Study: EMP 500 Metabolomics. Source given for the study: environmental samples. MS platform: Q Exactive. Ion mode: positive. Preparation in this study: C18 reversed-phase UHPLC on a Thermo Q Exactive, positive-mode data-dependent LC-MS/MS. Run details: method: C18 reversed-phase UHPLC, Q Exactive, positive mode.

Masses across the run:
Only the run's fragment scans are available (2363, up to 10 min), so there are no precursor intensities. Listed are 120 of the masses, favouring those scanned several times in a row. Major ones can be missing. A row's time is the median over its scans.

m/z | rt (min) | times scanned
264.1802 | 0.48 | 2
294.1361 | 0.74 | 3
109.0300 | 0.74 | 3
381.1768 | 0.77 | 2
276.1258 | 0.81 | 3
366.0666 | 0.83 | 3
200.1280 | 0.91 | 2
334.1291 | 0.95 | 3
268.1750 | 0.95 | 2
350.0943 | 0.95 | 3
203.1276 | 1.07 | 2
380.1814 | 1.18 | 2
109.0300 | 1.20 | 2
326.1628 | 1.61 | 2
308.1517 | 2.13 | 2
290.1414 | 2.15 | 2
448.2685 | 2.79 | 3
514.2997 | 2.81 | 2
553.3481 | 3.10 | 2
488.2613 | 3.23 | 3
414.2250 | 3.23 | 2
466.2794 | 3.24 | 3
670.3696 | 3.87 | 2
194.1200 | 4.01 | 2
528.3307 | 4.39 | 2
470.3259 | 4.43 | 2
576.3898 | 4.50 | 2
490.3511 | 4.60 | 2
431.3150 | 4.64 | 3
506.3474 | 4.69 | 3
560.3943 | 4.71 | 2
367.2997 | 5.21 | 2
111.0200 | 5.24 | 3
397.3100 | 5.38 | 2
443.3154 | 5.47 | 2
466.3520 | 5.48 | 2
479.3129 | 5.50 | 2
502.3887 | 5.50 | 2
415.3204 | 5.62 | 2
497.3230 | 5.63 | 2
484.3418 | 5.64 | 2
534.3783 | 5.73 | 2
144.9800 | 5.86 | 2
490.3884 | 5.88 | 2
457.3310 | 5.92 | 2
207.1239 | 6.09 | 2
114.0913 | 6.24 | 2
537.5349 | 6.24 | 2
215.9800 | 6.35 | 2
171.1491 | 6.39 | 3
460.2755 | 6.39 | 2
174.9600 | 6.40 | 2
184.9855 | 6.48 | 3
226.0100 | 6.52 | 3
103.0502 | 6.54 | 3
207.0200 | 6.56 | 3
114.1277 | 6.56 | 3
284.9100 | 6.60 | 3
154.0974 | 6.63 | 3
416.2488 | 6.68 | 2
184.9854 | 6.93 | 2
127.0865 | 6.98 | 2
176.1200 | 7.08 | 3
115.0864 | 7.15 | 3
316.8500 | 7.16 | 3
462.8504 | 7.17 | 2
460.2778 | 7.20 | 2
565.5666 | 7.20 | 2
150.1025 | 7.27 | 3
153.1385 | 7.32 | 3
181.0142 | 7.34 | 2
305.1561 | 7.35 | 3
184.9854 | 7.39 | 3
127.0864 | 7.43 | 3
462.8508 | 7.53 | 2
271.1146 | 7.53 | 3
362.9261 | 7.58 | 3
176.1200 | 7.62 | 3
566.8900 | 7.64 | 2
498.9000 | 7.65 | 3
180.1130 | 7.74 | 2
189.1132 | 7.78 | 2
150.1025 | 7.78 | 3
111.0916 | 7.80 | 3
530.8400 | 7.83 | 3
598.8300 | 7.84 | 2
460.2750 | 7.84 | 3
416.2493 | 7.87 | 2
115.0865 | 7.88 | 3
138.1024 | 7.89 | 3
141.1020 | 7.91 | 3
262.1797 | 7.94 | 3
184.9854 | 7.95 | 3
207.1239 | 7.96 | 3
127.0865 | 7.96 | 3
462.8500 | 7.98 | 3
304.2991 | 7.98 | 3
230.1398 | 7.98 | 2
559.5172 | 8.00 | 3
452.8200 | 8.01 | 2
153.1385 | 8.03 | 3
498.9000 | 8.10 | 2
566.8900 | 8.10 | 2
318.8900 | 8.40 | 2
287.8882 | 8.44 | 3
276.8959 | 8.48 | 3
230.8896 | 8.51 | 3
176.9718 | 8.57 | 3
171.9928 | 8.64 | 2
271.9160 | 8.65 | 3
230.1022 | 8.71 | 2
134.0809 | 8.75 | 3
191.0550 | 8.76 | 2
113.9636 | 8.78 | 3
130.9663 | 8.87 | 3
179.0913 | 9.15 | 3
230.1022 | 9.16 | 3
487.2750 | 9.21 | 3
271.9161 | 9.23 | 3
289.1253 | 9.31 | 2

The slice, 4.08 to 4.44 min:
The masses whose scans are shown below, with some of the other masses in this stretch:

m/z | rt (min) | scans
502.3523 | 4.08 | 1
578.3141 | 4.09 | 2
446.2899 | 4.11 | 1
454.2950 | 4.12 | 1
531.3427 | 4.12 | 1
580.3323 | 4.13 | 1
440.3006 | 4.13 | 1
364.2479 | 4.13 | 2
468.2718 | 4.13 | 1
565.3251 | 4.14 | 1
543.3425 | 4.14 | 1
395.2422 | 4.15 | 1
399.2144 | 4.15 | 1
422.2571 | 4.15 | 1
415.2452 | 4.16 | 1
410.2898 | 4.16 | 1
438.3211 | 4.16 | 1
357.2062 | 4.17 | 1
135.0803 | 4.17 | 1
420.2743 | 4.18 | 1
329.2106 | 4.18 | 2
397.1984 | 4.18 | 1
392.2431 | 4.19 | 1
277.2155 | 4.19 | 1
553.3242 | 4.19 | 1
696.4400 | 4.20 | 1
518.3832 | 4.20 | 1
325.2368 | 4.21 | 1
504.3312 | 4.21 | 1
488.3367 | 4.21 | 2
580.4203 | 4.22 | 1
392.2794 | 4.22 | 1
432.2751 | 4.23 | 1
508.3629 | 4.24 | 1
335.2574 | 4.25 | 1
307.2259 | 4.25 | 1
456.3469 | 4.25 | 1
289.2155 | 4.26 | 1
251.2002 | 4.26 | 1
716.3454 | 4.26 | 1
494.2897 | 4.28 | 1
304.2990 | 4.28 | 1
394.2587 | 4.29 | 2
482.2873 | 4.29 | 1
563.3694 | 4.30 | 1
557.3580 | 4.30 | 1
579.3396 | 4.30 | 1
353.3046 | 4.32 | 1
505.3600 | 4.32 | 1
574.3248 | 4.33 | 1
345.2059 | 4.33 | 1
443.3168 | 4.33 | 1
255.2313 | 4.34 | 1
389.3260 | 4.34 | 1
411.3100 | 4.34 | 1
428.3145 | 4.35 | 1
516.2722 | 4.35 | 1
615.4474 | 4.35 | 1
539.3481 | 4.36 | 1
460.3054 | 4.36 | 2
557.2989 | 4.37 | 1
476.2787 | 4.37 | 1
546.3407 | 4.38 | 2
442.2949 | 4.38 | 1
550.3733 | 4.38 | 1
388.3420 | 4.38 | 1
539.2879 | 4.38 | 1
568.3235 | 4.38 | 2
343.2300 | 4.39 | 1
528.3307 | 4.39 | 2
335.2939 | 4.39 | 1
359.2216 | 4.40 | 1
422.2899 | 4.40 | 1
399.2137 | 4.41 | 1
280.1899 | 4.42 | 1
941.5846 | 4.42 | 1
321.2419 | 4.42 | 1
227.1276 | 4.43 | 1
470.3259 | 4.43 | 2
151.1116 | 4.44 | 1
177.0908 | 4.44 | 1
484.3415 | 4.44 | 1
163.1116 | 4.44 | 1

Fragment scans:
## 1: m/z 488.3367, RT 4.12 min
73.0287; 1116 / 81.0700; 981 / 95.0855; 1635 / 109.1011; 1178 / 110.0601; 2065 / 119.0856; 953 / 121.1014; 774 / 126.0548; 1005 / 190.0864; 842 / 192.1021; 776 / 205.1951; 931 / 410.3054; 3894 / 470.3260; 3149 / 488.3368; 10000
Ion formula C29H46NO5+; adduct and structure open. (p = 1.00).
Fragment ions: 488.3368 C29H46NO5+ precursor; 470.3260 C29H44NO4+; 410.3054 C27H40NO2+; 205.1951 C15H25+; 192.1021 C11H14NO2+; 190.0864 C11H12NO2+; 126.0548 C6H8NO2+; 121.1014 C9H13+; 119.0856 C9H11+; 110.0601 C6H8NO+; 109.1011 C8H13+; 95.0855 C7H11+; 81.0700 C6H9+; 73.0287 C3H5O2+

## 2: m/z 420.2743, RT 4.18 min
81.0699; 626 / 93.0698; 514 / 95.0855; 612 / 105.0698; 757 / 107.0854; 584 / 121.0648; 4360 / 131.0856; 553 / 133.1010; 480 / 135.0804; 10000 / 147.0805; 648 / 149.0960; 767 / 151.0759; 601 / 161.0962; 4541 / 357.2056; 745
Tentative composition C24H38NO5+. (p = 0.82).
Fragment ions: 357.2056 C22H29O4+; 161.0962 C11H13O+; 151.0759 C9H11O2+; 149.0960 C10H13O+; 147.0805 C10H11O+; 135.0804 C9H11O+; 133.1010 C10H13+; 131.0856 C10H11+; 121.0648 C8H9O+; 107.0854 C8H11+; 105.0698 C8H9+; 95.0855 C7H11+; 93.0698 C7H9+; 81.0699 C6H9+

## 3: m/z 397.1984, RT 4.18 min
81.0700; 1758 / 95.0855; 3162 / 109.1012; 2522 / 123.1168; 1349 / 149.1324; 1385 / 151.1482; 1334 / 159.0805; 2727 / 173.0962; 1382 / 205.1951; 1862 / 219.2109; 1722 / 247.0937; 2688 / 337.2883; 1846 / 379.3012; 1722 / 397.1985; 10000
Tentative composition C22H30NaO5+. (p = 0.83).
Fragment ions: 397.1985 C22H30NaO5+ precursor; 247.0937 C12H16NaO4+; 219.2109 C16H27+; 205.1951 C15H25+; 173.0962 C12H13O+; 159.0805 C11H11O+; 151.1482 C11H19+; 149.1324 C11H17+; 123.1168 C9H15+; 109.1012 C8H13+; 95.0855 C7H11+; 81.0700 C6H9+

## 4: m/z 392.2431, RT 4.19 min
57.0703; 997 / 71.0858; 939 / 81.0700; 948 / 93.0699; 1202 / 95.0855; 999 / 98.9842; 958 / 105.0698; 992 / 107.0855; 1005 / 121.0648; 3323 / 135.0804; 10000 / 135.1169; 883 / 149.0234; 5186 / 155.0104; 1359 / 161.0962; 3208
Likely formula C22H30O5 ([M+NH4]+, ion C22H34NO5+). (p = 0.98).
Fragment ions: 161.0962 C11H13O+; 149.0234 C8H5O3+; 135.1169 C10H15+; 135.0804 C9H11O+; 121.0648 C8H9O+; 107.0855 C8H11+; 105.0698 C8H9+; 95.0855 C7H11+; 93.0699 C7H9+; 81.0700 C6H9+; 71.0858 C5H11+; 57.0703 C4H9+

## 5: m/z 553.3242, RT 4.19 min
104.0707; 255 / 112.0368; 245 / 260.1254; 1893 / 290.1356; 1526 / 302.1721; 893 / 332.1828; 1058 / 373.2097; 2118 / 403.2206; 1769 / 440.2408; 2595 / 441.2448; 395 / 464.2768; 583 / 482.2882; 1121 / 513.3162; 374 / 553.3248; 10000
Likely formula C30H46N2O6 ([M+Na]+, ion C30H46N2NaO6+). (p = 0.81).
Fragment ions: 553.3248 C30H46N2NaO6+ precursor; 513.3162 C29H46NaO6+; 464.2768 C27H39NNaO4+; 440.2408 C24H35NNaO5+; 403.2206 C20H32N2NaO5+; 373.2097 C19H30N2NaO4+; 332.1828 C17H27NNaO4+; 302.1721 C16H25NNaO3+; 290.1356 C14H21NNaO4+; 260.1254 C13H19NNaO3+; 112.0368 C3H7NNaO2+; 104.0707 C4H10NO2+

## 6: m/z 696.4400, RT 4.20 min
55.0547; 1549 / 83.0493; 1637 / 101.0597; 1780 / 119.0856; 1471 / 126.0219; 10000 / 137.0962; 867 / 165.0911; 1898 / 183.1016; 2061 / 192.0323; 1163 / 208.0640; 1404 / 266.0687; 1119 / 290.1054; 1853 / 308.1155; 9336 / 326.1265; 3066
Tentative composition C30H66NO16+. This scan alone may not settle the call.

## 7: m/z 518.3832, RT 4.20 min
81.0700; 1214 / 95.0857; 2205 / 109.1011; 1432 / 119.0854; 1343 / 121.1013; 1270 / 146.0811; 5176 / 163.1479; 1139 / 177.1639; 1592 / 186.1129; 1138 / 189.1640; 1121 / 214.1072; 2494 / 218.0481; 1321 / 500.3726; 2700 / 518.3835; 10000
Ion formula C31H52NO5+; adduct and structure open. (p = 0.99).
Fragment ions: 518.3835 C31H52NO5+ precursor; 500.3726 C31H50NO4+; 214.1072 C10H16NO4+; 189.1640 C14H21+; 186.1129 C9H16NO3+; 177.1639 C13H21+; 163.1479 C12H19+; 146.0811 C6H12NO3+; 121.1013 C9H13+; 119.0854 C9H11+; 109.1011 C8H13+; 95.0857 C7H11+; 81.0700 C6H9+

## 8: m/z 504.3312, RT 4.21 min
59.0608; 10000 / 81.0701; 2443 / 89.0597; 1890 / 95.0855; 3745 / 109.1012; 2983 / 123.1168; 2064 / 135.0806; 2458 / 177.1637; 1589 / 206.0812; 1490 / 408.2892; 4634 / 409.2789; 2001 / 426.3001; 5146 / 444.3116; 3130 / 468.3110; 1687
Tentative composition C29H46NO6+. (p = 0.85).
Fragment ions: 468.3110 C29H42NO4+; 444.3116 C27H42NO4+; 426.3001 C27H40NO3+; 408.2892 C27H38NO2+; 206.0812 C11H12NO3+; 177.1637 C13H21+; 135.0806 C9H11O+; 123.1168 C9H15+; 109.1012 C8H13+; 95.0855 C7H11+; 81.0701 C6H9+

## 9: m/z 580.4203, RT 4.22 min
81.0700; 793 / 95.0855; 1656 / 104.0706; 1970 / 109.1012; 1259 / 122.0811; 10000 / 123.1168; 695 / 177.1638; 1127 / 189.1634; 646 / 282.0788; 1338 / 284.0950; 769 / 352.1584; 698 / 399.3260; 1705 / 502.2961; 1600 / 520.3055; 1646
Tentative composition C33H58NO7+. (p = 0.81).
Fragment ions: 399.3260 C27H43O2+; 189.1634 C14H21+; 177.1638 C13H21+; 123.1168 C9H15+; 122.0811 C4H12NO3+; 109.1012 C8H13+; 104.0706 C4H10NO2+; 95.0855 C7H11+; 81.0700 C6H9+

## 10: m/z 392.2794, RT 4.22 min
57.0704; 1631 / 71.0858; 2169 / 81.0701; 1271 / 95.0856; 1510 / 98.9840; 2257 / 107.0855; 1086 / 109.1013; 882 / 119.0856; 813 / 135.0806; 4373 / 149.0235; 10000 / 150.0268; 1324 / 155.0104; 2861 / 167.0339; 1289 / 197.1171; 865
Likely formula C23H34O4 ([M+NH4]+, ion C23H38NO4+). (p = 0.85).
Fragment ions: 197.1171 C11H17O3+; 167.0339 C8H7O4+; 149.0235 C8H5O3+; 135.0806 C9H11O+; 119.0856 C9H11+; 109.1013 C8H13+; 107.0855 C8H11+; 95.0856 C7H11+; 81.0701 C6H9+; 71.0858 C5H11+; 57.0704 C4H9+

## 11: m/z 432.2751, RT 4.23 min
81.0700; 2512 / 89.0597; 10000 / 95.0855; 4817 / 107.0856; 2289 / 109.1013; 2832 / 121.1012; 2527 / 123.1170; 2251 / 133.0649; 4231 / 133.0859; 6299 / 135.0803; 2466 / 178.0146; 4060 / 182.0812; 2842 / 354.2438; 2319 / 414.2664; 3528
Tentative composition C25H38NO5+. (p = 0.83).
Fragment ions: 354.2438 C23H32NO2+; 182.0812 C9H12NO3+; 135.0803 C9H11O+; 133.0649 C9H9O+; 123.1170 C9H15+; 121.1012 C9H13+; 109.1013 C8H13+; 107.0856 C8H11+; 95.0855 C7H11+; 81.0700 C6H9+

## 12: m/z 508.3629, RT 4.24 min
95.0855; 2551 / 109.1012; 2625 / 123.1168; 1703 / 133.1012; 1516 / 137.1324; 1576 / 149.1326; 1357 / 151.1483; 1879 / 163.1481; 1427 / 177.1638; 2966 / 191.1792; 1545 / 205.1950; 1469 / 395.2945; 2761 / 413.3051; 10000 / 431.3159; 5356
Likely formula C29H46O6 ([M+NH4]+, ion C29H50NO6+). (p = 0.97).
Fragment ions: 431.3159 C27H43O4+; 413.3051 C27H41O3+; 395.2945 C27H39O2+; 205.1950 C15H25+; 191.1792 C14H23+; 177.1638 C13H21+; 163.1481 C12H19+; 151.1483 C11H19+; 149.1326 C11H17+; 137.1324 C10H17+; 133.1012 C10H13+; 123.1168 C9H15+; 109.1012 C8H13+; 95.0855 C7H11+

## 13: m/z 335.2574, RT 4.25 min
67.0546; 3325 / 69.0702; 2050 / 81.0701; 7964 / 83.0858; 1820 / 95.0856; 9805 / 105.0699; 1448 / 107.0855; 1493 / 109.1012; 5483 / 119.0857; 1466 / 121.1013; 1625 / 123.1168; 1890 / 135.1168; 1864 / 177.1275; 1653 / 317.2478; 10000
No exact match. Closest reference: FA 20:3 ([M+H-H2O]+ 289.2526), shifted by +46.0055 (+CH2O2). Ion formula C21H35O3+. The scaffold is a hypothesis.
Fragment ions: 317.2478 C21H33O2+; 135.1168 C10H15+; 123.1168 C9H15+; 121.1013 C9H13+; 119.0857 C9H11+; 109.1012 C8H13+; 107.0855 C8H11+; 105.0699 C8H9+; 95.0856 C7H11+; 83.0858 C6H11+; 81.0701 C6H9+; 69.0702 C5H9+; 67.0546 C5H7+

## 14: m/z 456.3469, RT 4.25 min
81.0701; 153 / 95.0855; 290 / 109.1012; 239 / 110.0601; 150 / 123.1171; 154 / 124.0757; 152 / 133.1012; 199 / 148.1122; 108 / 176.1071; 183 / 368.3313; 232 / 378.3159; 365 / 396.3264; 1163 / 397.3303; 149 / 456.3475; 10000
Likely formula C29H45NO3 ([M+H]+, ion C29H46NO3+). (p = 0.84).
Fragment ions: 456.3475 C29H46NO3+ precursor; 396.3264 C27H42NO+; 378.3159 C27H40N+; 368.3313 C26H42N+; 176.1071 C11H14NO+; 148.1122 C10H14N+; 133.1012 C10H13+; 124.0757 C7H10NO+; 123.1171 C9H15+; 110.0601 C6H8NO+; 109.1012 C8H13+; 95.0855 C7H11+; 81.0701 C6H9+

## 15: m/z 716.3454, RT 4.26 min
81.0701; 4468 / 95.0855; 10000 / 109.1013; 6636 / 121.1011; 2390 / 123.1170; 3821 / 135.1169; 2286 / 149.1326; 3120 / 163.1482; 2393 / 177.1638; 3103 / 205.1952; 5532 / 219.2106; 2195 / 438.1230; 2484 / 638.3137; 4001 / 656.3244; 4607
Precursor loses C2H4O2 to 656.3244. Low-mass fragments fit 163.1482 C12H19+, 149.1326 C11H17+, 135.1169 C10H15+, 123.1170 C9H15+, 121.1011 C9H13+, 109.1013 C8H13+, 95.0855 C7H11+, 81.0701 C6H9+. Ranked ion formulas (unconfirmed): C38H54NO10S+ 0.50. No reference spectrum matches.

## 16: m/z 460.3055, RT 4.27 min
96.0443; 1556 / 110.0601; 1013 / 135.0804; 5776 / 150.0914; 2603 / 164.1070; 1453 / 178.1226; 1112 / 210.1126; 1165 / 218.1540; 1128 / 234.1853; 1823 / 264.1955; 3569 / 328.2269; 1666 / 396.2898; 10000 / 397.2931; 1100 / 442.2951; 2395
Ion formula C27H42NO5+; adduct and structure open. (p = 1.00).
Fragment ions: 442.2951 C27H40NO4+; 396.2898 C26H38NO2+; 328.2269 C21H30NO2+; 264.1955 C16H26NO2+; 234.1853 C15H24NO+; 218.1540 C14H20NO+; 210.1126 C11H16NO3+; 178.1226 C11H16NO+; 164.1070 C10H14NO+; 150.0914 C9H12NO+; 135.0804 C9H11O+; 110.0601 C6H8NO+; 96.0443 C5H6NO+

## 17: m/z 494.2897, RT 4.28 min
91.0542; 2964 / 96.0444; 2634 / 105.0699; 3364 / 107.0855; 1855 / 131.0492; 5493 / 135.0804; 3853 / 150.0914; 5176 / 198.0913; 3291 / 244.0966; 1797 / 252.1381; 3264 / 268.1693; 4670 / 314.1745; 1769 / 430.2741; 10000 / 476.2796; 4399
Ion formula C30H40NO5+; adduct and structure open. (p = 1.00).
Fragment ions: 476.2796 C30H38NO4+; 430.2741 C29H36NO2+; 314.1745 C19H24NO3+; 268.1693 C18H22NO+; 252.1381 C17H18NO+; 244.0966 C14H14NO3+; 198.0913 C13H12NO+; 150.0914 C9H12NO+; 135.0804 C9H11O+; 131.0492 C9H7O+; 107.0855 C8H11+; 105.0699 C8H9+; 96.0444 C5H6NO+; 91.0542 C7H7+

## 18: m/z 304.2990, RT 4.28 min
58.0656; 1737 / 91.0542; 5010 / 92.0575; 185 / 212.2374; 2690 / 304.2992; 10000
Likely Benzododecinium, CCCCCCCCCCCC[N+](C)(C)Cc1ccccc1 or a close isomer (C21H38N, [M]+). (p = 0.70). Likely class: Benzene and substituted derivatives.
Fragment ions: 304.2992 C21H38N+ precursor; 212.2374 C14H30N+; 91.0542 C7H7+; 58.0656 C3H8N+

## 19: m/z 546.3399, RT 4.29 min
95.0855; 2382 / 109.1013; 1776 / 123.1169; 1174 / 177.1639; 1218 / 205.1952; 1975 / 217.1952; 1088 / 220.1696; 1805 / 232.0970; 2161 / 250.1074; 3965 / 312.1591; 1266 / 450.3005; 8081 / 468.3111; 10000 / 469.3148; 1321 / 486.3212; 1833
Likely formula C31H47NO7 ([M+H]+, ion C31H48NO7+). This scan alone may not settle the call. (p = 0.74).
Fragment ions: 486.3212 C29H44NO5+; 468.3111 C29H42NO4+; 450.3005 C29H40NO3+; 312.1591 C19H22NO3+; 250.1074 C13H16NO4+; 232.0970 C13H14NO3+; 220.1696 C14H22NO+; 217.1952 C16H25+; 205.1952 C15H25+; 177.1639 C13H21+; 123.1169 C9H15+; 109.1013 C8H13+; 95.0855 C7H11+

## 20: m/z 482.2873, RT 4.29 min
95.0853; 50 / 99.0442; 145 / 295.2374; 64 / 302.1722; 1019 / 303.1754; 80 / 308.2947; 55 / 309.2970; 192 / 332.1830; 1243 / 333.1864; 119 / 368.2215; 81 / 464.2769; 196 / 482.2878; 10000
Ion formula C27H41NNaO5+; adduct and structure open. This ion alone may not settle the call. (p = 0.98).
Fragment ions: 482.2878 C27H41NNaO5+ precursor; 464.2769 C27H39NNaO4+; 368.2215 C23H30NO3+; 332.1830 C17H27NNaO4+; 308.2947 C20H38NO+; 302.1722 C16H25NNaO3+; 99.0442 C5H7O2+; 95.0853 C7H11+

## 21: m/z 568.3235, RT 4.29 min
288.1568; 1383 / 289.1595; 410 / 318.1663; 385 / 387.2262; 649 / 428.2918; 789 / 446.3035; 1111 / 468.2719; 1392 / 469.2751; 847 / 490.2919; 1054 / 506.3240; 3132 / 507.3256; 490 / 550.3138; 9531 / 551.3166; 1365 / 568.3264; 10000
Elutes with scan 19, and the two masses fit one molecule, C31H47NO7, as [M+H]+ there and [M+Na]+ here. So this ion is probably C31H47NNaO7+.
Fragment ions: 568.3264 C31H47NNaO7+ precursor; 550.3138 C31H45NNaO6+; 506.3240 C30H45NNaO4+; 490.2919 C29H41NNaO4+; 468.2719 C26H39NNaO5+; 428.2918 C28H39NNaO+; 318.1663 C16H25NNaO4+; 288.1568 C15H23NNaO3+

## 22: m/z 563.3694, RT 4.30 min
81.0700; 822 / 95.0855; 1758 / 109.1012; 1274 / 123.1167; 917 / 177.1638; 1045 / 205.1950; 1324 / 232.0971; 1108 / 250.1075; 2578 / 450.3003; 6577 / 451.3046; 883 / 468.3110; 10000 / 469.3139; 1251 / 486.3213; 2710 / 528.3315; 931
Tentative composition C31H51N2O7+. (p = 0.84).
Fragment ions: 528.3315 C31H46NO6+; 486.3213 C29H44NO5+; 468.3110 C29H42NO4+; 450.3003 C29H40NO3+; 250.1075 C13H16NO4+; 232.0971 C13H14NO3+; 205.1950 C15H25+; 177.1638 C13H21+; 123.1167 C9H15+; 109.1012 C8H13+; 95.0855 C7H11+; 81.0700 C6H9+

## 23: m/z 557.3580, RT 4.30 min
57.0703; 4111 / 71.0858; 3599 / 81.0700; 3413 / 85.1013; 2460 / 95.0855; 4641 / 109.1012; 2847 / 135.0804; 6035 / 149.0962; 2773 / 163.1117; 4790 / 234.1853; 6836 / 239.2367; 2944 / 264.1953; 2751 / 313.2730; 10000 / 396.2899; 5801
Likely formula C32H48N2O6 ([M+H]+, ion C32H49N2O6+). This scan alone may not settle the call. (p = 0.76).
Fragment ions: 396.2899 C26H38NO2+; 313.2730 C19H37O3+; 264.1953 C16H26NO2+; 239.2367 C16H31O+; 234.1853 C15H24NO+; 163.1117 C11H15O+; 149.0962 C10H13O+; 135.0804 C9H11O+; 109.1012 C8H13+; 95.0855 C7H11+; 85.1013 C6H13+; 81.0700 C6H9+; 71.0858 C5H11+; 57.0703 C4H9+

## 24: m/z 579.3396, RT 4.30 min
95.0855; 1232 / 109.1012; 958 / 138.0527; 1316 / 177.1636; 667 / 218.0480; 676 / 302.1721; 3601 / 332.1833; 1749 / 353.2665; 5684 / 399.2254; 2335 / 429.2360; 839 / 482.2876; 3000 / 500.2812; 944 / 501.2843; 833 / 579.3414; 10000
Elutes with scan 23, and the two masses fit one molecule, C32H48N2O6, as [M+H]+ there and [M+Na]+ here. From this scan alone: Low-mass fragments fit 109.1012 C8H13+, 95.0855 C7H11+. Ranked ion formulas (unconfirmed): C32H48N2NaO6+ 0.08. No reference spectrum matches.

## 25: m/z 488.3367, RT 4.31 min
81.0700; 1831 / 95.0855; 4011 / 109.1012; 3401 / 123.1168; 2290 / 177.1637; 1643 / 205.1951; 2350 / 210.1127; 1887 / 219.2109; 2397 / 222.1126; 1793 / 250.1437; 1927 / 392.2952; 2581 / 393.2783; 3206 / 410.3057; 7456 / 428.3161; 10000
Ion formula C29H46NO5+; adduct and structure open. (p = 1.00).
Fragment ions: 428.3161 C27H42NO3+; 410.3057 C27H40NO2+; 393.2783 C27H37O2+; 392.2952 C27H38NO+; 250.1437 C14H20NO3+; 222.1126 C12H16NO3+; 219.2109 C16H27+; 210.1127 C11H16NO3+; 205.1951 C15H25+; 177.1637 C13H21+; 123.1168 C9H15+; 109.1012 C8H13+; 95.0855 C7H11+; 81.0700 C6H9+

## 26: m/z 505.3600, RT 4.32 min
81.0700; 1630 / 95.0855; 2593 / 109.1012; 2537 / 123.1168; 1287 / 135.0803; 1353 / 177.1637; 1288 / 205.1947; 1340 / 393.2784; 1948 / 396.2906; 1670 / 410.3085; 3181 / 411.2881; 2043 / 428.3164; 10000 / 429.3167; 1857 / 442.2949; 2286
Low-mass fragments fit 123.1168 C9H15+, 109.1012 C8H13+, 95.0855 C7H11+, 81.0700 C6H9+. Formula: undetermined. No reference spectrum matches.

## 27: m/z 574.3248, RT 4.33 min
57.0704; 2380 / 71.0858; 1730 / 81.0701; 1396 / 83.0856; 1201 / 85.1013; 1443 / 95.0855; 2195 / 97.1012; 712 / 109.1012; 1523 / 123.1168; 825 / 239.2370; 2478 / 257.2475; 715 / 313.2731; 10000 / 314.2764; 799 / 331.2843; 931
Tentatively the lipid SQMG 16:0 (C25H48O11S, [M+NH4]+). (p = 0.58).
Fragment ions: 331.2843 C19H39O4+; 313.2731 C19H37O3+; 257.2475 C16H33O2+; 239.2370 C16H31O+; 123.1168 C9H15+; 109.1012 C8H13+; 97.1012 C7H13+; 95.0855 C7H11+; 85.1013 C6H13+; 83.0856 C6H11+; 81.0701 C6H9+; 71.0858 C5H11+; 57.0704 C4H9+

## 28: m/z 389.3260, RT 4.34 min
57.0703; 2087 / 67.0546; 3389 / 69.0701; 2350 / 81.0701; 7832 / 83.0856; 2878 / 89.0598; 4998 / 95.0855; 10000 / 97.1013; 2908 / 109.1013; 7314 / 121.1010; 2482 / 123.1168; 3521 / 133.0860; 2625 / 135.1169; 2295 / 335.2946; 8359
Likely formula C22H44O5 ([M+H]+, ion C22H45O5+). (p = 0.97).
Fragment ions: 335.2946 C22H39O2+; 135.1169 C10H15+; 123.1168 C9H15+; 121.1010 C9H13+; 109.1013 C8H13+; 97.1013 C7H13+; 95.0855 C7H11+; 83.0856 C6H11+; 81.0701 C6H9+; 69.0701 C5H9+; 67.0546 C5H7+; 57.0703 C4H9+

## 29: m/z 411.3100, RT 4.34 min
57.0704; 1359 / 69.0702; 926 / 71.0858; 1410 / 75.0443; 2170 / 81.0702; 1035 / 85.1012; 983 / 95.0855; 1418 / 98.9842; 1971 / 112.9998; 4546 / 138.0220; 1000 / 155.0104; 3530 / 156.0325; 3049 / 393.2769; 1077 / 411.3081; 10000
Likely formula C22H44O5 ([M+Na]+, ion C22H44NaO5+). This ion alone may not settle the call. (p = 0.77).
Fragment ions: 411.3081 C22H44NaO5+ precursor; 95.0855 C7H11+; 85.1012 C6H13+; 81.0702 C6H9+; 75.0443 C3H7O2+; 71.0858 C5H11+; 69.0702 C5H9+; 57.0704 C4H9+

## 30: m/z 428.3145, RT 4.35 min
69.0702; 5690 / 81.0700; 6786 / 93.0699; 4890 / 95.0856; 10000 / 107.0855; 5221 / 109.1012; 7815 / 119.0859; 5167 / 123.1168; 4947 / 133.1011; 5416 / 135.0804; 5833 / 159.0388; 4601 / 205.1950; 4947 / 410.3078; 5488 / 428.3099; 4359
Tentative composition C27H42NO3+. (p = 0.71).
Fragment ions: 205.1950 C15H25+; 135.0804 C9H11O+; 133.1011 C10H13+; 123.1168 C9H15+; 119.0859 C9H11+; 109.1012 C8H13+; 107.0855 C8H11+; 95.0856 C7H11+; 93.0699 C7H9+; 81.0700 C6H9+; 69.0702 C5H9+

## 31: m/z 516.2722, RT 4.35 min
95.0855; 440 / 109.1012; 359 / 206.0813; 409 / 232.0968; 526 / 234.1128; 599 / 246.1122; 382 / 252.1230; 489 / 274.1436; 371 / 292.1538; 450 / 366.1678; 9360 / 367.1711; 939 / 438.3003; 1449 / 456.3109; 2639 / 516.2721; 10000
Likely formula C30H39NO5 ([M+Na]+, ion C30H39NNaO5+). This ion alone may not settle the call. (p = 0.84).
Fragment ions: 516.2721 C30H39NNaO5+ precursor; 366.1678 C20H25NNaO4+; 292.1538 C16H22NO4+; 252.1230 C13H18NO4+; 246.1122 C14H16NO3+; 234.1128 C13H16NO3+; 232.0968 C13H14NO3+; 206.0813 C11H12NO3+; 95.0855 C7H11+

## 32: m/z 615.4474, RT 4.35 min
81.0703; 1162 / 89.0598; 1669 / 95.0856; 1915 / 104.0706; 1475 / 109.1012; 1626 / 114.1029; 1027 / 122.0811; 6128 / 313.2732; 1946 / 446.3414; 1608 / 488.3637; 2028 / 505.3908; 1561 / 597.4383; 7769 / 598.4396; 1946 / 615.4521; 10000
Precursor loses H2O to 597.4383. Low-mass fragments fit 122.0811 C4H12NO3+, 109.1012 C8H13+, 104.0706 C4H10NO2+, 95.0856 C7H11+, 89.0598 C4H9O2+, 81.0703 C6H9+. Often a marker: 89.0598 (polyethylene glycol unit); isomers are possible. Formula: undetermined. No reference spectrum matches.

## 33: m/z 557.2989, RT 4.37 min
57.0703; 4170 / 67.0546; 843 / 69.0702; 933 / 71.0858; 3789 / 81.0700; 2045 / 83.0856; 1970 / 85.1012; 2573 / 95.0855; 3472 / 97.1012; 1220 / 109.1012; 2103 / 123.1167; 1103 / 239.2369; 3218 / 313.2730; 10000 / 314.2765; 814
Appears at about the same time as scan 27, and together they fit one molecule, C25H48O11S, as [M+NH4]+ there and [M+H]+ here. Probably SQMG 16:0, C25H48O11S, as [M+H]+. (p = 0.73).
Fragment ions: 313.2730 C19H37O3+; 239.2369 C16H31O+; 123.1167 C9H15+; 109.1012 C8H13+; 97.1012 C7H13+; 95.0855 C7H11+; 85.1012 C6H13+; 83.0856 C6H11+; 81.0700 C6H9+; 71.0858 C5H11+; 69.0702 C5H9+; 67.0546 C5H7+; 57.0703 C4H9+

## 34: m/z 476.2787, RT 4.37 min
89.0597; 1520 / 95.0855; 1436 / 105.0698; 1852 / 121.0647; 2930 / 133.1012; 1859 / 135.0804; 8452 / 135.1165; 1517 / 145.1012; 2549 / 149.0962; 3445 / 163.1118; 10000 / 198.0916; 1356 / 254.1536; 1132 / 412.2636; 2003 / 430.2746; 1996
Formula only (level 4): C30H37NO4, [M+H]+.
Fragment ions: 430.2746 C29H36NO2+; 412.2636 C29H34NO+; 254.1536 C17H20NO+; 198.0916 C13H12NO+; 163.1118 C11H15O+; 149.0962 C10H13O+; 145.1012 C11H13+; 135.1165 C10H15+; 135.0804 C9H11O+; 133.1012 C10H13+; 121.0647 C8H9O+; 105.0698 C8H9+; 95.0855 C7H11+

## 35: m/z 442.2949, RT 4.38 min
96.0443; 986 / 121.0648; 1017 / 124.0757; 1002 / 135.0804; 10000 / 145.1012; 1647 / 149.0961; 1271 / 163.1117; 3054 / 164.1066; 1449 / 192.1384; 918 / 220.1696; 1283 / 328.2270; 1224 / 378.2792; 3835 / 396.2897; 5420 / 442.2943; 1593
Ion formula C27H40NO4+; adduct and structure open. (p = 1.00).
Fragment ions: 442.2943 C27H40NO4+ precursor; 396.2897 C26H38NO2+; 378.2792 C26H36NO+; 328.2270 C21H30NO2+; 220.1696 C14H22NO+; 192.1384 C12H18NO+; 164.1066 C10H14NO+; 163.1117 C11H15O+; 149.0961 C10H13O+; 145.1012 C11H13+; 135.0804 C9H11O+; 124.0757 C7H10NO+; 121.0648 C8H9O+; 96.0443 C5H6NO+

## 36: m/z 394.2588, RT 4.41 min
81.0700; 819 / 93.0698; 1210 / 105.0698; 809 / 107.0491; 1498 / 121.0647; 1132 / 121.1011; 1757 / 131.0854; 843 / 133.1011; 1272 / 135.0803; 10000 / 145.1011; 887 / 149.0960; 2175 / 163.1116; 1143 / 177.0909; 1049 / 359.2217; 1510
Ion formula C22H36NO5+; adduct and structure open. (p = 1.00).
Fragment ions: 359.2217 C22H31O4+; 177.0909 C11H13O2+; 163.1116 C11H15O+; 149.0960 C10H13O+; 145.1011 C11H13+; 135.0803 C9H11O+; 133.1011 C10H13+; 131.0854 C10H11+; 121.1011 C9H13+; 121.0647 C8H9O+; 107.0491 C7H7O+; 105.0698 C8H9+; 93.0698 C7H9+; 81.0700 C6H9+

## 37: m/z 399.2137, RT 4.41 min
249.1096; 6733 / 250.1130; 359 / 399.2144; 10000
Likely formula C22H32O5 ([M+Na]+, ion C22H32NaO5+). (p = 0.96).
Candidates for C22H32O5 [M+Na]+, with the chance of each: irciformonin B, CC(=CC(O)CC(C)=CCCc1ccoc1)CCC(O)C1(C)CCC(=O)O1, p=0.13; none of these, p=0.87
Fragment ions: 399.2144 C22H32NaO5+ precursor; 249.1096 C12H18NaO4+

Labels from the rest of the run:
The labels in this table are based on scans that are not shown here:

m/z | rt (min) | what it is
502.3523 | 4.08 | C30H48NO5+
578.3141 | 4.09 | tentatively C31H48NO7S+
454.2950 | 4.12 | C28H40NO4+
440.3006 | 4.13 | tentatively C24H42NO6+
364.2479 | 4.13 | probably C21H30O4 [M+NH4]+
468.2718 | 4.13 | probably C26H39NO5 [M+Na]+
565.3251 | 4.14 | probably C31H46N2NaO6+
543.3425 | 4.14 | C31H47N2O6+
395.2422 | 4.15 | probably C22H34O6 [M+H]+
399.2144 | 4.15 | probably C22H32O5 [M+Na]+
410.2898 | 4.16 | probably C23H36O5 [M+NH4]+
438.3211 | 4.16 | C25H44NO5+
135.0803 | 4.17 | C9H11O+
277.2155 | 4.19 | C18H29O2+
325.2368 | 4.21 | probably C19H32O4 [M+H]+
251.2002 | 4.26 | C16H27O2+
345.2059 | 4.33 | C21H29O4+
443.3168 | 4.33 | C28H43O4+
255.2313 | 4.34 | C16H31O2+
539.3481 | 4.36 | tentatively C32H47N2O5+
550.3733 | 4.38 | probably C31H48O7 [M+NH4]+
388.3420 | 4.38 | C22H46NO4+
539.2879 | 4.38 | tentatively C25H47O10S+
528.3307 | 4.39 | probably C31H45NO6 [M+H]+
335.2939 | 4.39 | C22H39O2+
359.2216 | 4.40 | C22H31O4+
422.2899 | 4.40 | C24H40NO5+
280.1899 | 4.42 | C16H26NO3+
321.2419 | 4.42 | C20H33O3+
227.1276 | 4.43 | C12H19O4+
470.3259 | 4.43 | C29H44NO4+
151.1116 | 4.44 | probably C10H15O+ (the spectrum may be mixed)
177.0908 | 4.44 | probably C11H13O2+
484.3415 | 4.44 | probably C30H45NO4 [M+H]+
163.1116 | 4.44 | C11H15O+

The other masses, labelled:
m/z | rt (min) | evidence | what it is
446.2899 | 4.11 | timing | probably [M+H]+ of the molecule that gives 468.2718 (C26H39NO5)
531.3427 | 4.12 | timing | probably [M+H]+ of the molecule that gives 553.3242 (C30H46N2O6)
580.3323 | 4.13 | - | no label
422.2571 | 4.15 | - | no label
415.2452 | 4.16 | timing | probably [M+Na]+ of the molecule that gives 410.2898 (C23H36O5)
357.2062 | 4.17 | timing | probably [M+H-H2O]+ of the molecule that gives 392.2431 (C22H30O5)
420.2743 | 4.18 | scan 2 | tentatively C24H38NO5+
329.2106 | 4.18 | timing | probably [M+H-H2O]+ of the molecule that gives 364.2479 (C21H30O4)
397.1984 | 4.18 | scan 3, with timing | probably [M+Na]+ of the molecule that gives 392.2431 (C22H30O5)
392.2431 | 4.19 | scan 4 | probably C22H30O5 [M+NH4]+
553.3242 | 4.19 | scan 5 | probably C30H46N2O6 [M+Na]+
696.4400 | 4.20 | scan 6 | tentatively C30H66NO16+
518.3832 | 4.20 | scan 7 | C31H52NO5+
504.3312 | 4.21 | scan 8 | tentatively C29H46NO6+
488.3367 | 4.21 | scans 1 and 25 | C29H46NO5+
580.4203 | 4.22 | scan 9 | tentatively C33H58NO7+
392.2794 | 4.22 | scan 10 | probably C23H34O4 [M+NH4]+
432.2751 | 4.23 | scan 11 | tentatively C25H38NO5+
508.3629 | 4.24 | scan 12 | probably C29H46O6 [M+NH4]+
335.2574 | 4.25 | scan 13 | C21H35O3+
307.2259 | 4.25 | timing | probably [M+H-H2O]+ of the molecule that gives 325.2368 (C19H32O4)
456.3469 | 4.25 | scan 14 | probably C29H45NO3 [M+H]+
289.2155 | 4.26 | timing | probably [M+H-2H2O]+ of the molecule that gives 325.2368 (C19H32O4)
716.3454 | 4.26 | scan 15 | no label
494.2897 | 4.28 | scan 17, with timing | probably [M+H]+ of the molecule that gives 516.2722 (C30H39NO5)
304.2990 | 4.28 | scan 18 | likely Benzododecinium or an isomer, C21H38N [M]+, usually a lab contaminant
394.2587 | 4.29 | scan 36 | C22H36NO5+
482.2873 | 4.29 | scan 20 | probably C27H41NNaO5+
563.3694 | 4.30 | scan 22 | tentatively C31H51N2O7+
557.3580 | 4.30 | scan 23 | probably C32H48N2O6 [M+H]+
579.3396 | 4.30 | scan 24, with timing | probably [M+Na]+ of the molecule that gives 557.3580 (C32H48N2O6)
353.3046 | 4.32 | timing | probably [M+H-2H2O]+ of the molecule that gives 389.3260 (C22H44O5)
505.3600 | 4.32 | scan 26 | no label
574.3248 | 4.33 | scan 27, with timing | probably [M+NH4]+ of the molecule that gives 557.2989 (likely SQMG 16:0)
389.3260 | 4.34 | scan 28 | probably C22H44O5 [M+H]+
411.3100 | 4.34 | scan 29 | probably C22H44O5 [M+Na]+
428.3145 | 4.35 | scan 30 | tentatively C27H42NO3+
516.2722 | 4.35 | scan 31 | probably C30H39NO5 [M+Na]+
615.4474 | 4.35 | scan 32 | no label
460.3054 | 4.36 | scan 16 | C27H42NO5+
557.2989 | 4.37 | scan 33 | likely SQMG 16:0, C25H48O11S [M+H]+
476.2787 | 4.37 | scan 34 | probably C30H37NO4 [M+H]+
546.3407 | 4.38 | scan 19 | probably C31H47NO7 [M+H]+
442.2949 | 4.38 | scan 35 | C27H40NO4+
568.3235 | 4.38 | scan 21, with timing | probably [M+Na]+ of the molecule that gives 546.3407 (C31H47NO7)
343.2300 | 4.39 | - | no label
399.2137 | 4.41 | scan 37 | probably C22H32O5 [M+Na]+
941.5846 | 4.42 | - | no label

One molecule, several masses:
- At 4.13 min, 2 masses probably come from one molecule, C21H30O4: 364.2479 [M+NH4]+ and 329.2106 [M+H-H2O]+.
- At 4.13 min, 2 masses probably come from one molecule, C26H39NO5: 468.2718 [M+Na]+ and 446.2899 [M+H]+.
- At 4.16 min, 2 masses probably come from one molecule, C23H36O5: 410.2898 [M+NH4]+ and 415.2452 [M+Na]+.
- At 4.19 min, 3 masses probably come from one molecule, C22H30O5: 392.2431 [M+NH4]+, 397.1984 [M+Na]+ and 357.2062 [M+H-H2O]+.
- At 4.19 min, 2 masses probably come from one molecule, C30H46N2O6: 553.3242 [M+Na]+ and 531.3427 [M+H]+.
- At 4.21 min, 3 masses probably come from one molecule, C19H32O4: 325.2368 [M+H]+, 307.2259 [M+H-H2O]+ and 289.2155 [M+H-2H2O]+.
- At 4.30 min, 2 masses probably come from one molecule, C32H48N2O6: 557.3580 [M+H]+ and 579.3396 [M+Na]+.
- At 4.34 min, 2 masses probably come from one molecule, C22H44O5: 389.3260 [M+H]+ and 353.3046 [M+H-2H2O]+.
- At 4.35 min, 2 masses probably come from one molecule, C30H39NO5: 516.2722 [M+Na]+ and 494.2897 [M+H]+.
- At 4.37 min, 2 masses probably come from one molecule, likely SQMG 16:0 (C25H48O11S): 557.2989 [M+H]+ and 574.3248 [M+NH4]+.
- At 4.38 min, 2 masses probably come from one molecule, C31H47NO7: 546.3407 [M+H]+ and 568.3235 [M+Na]+.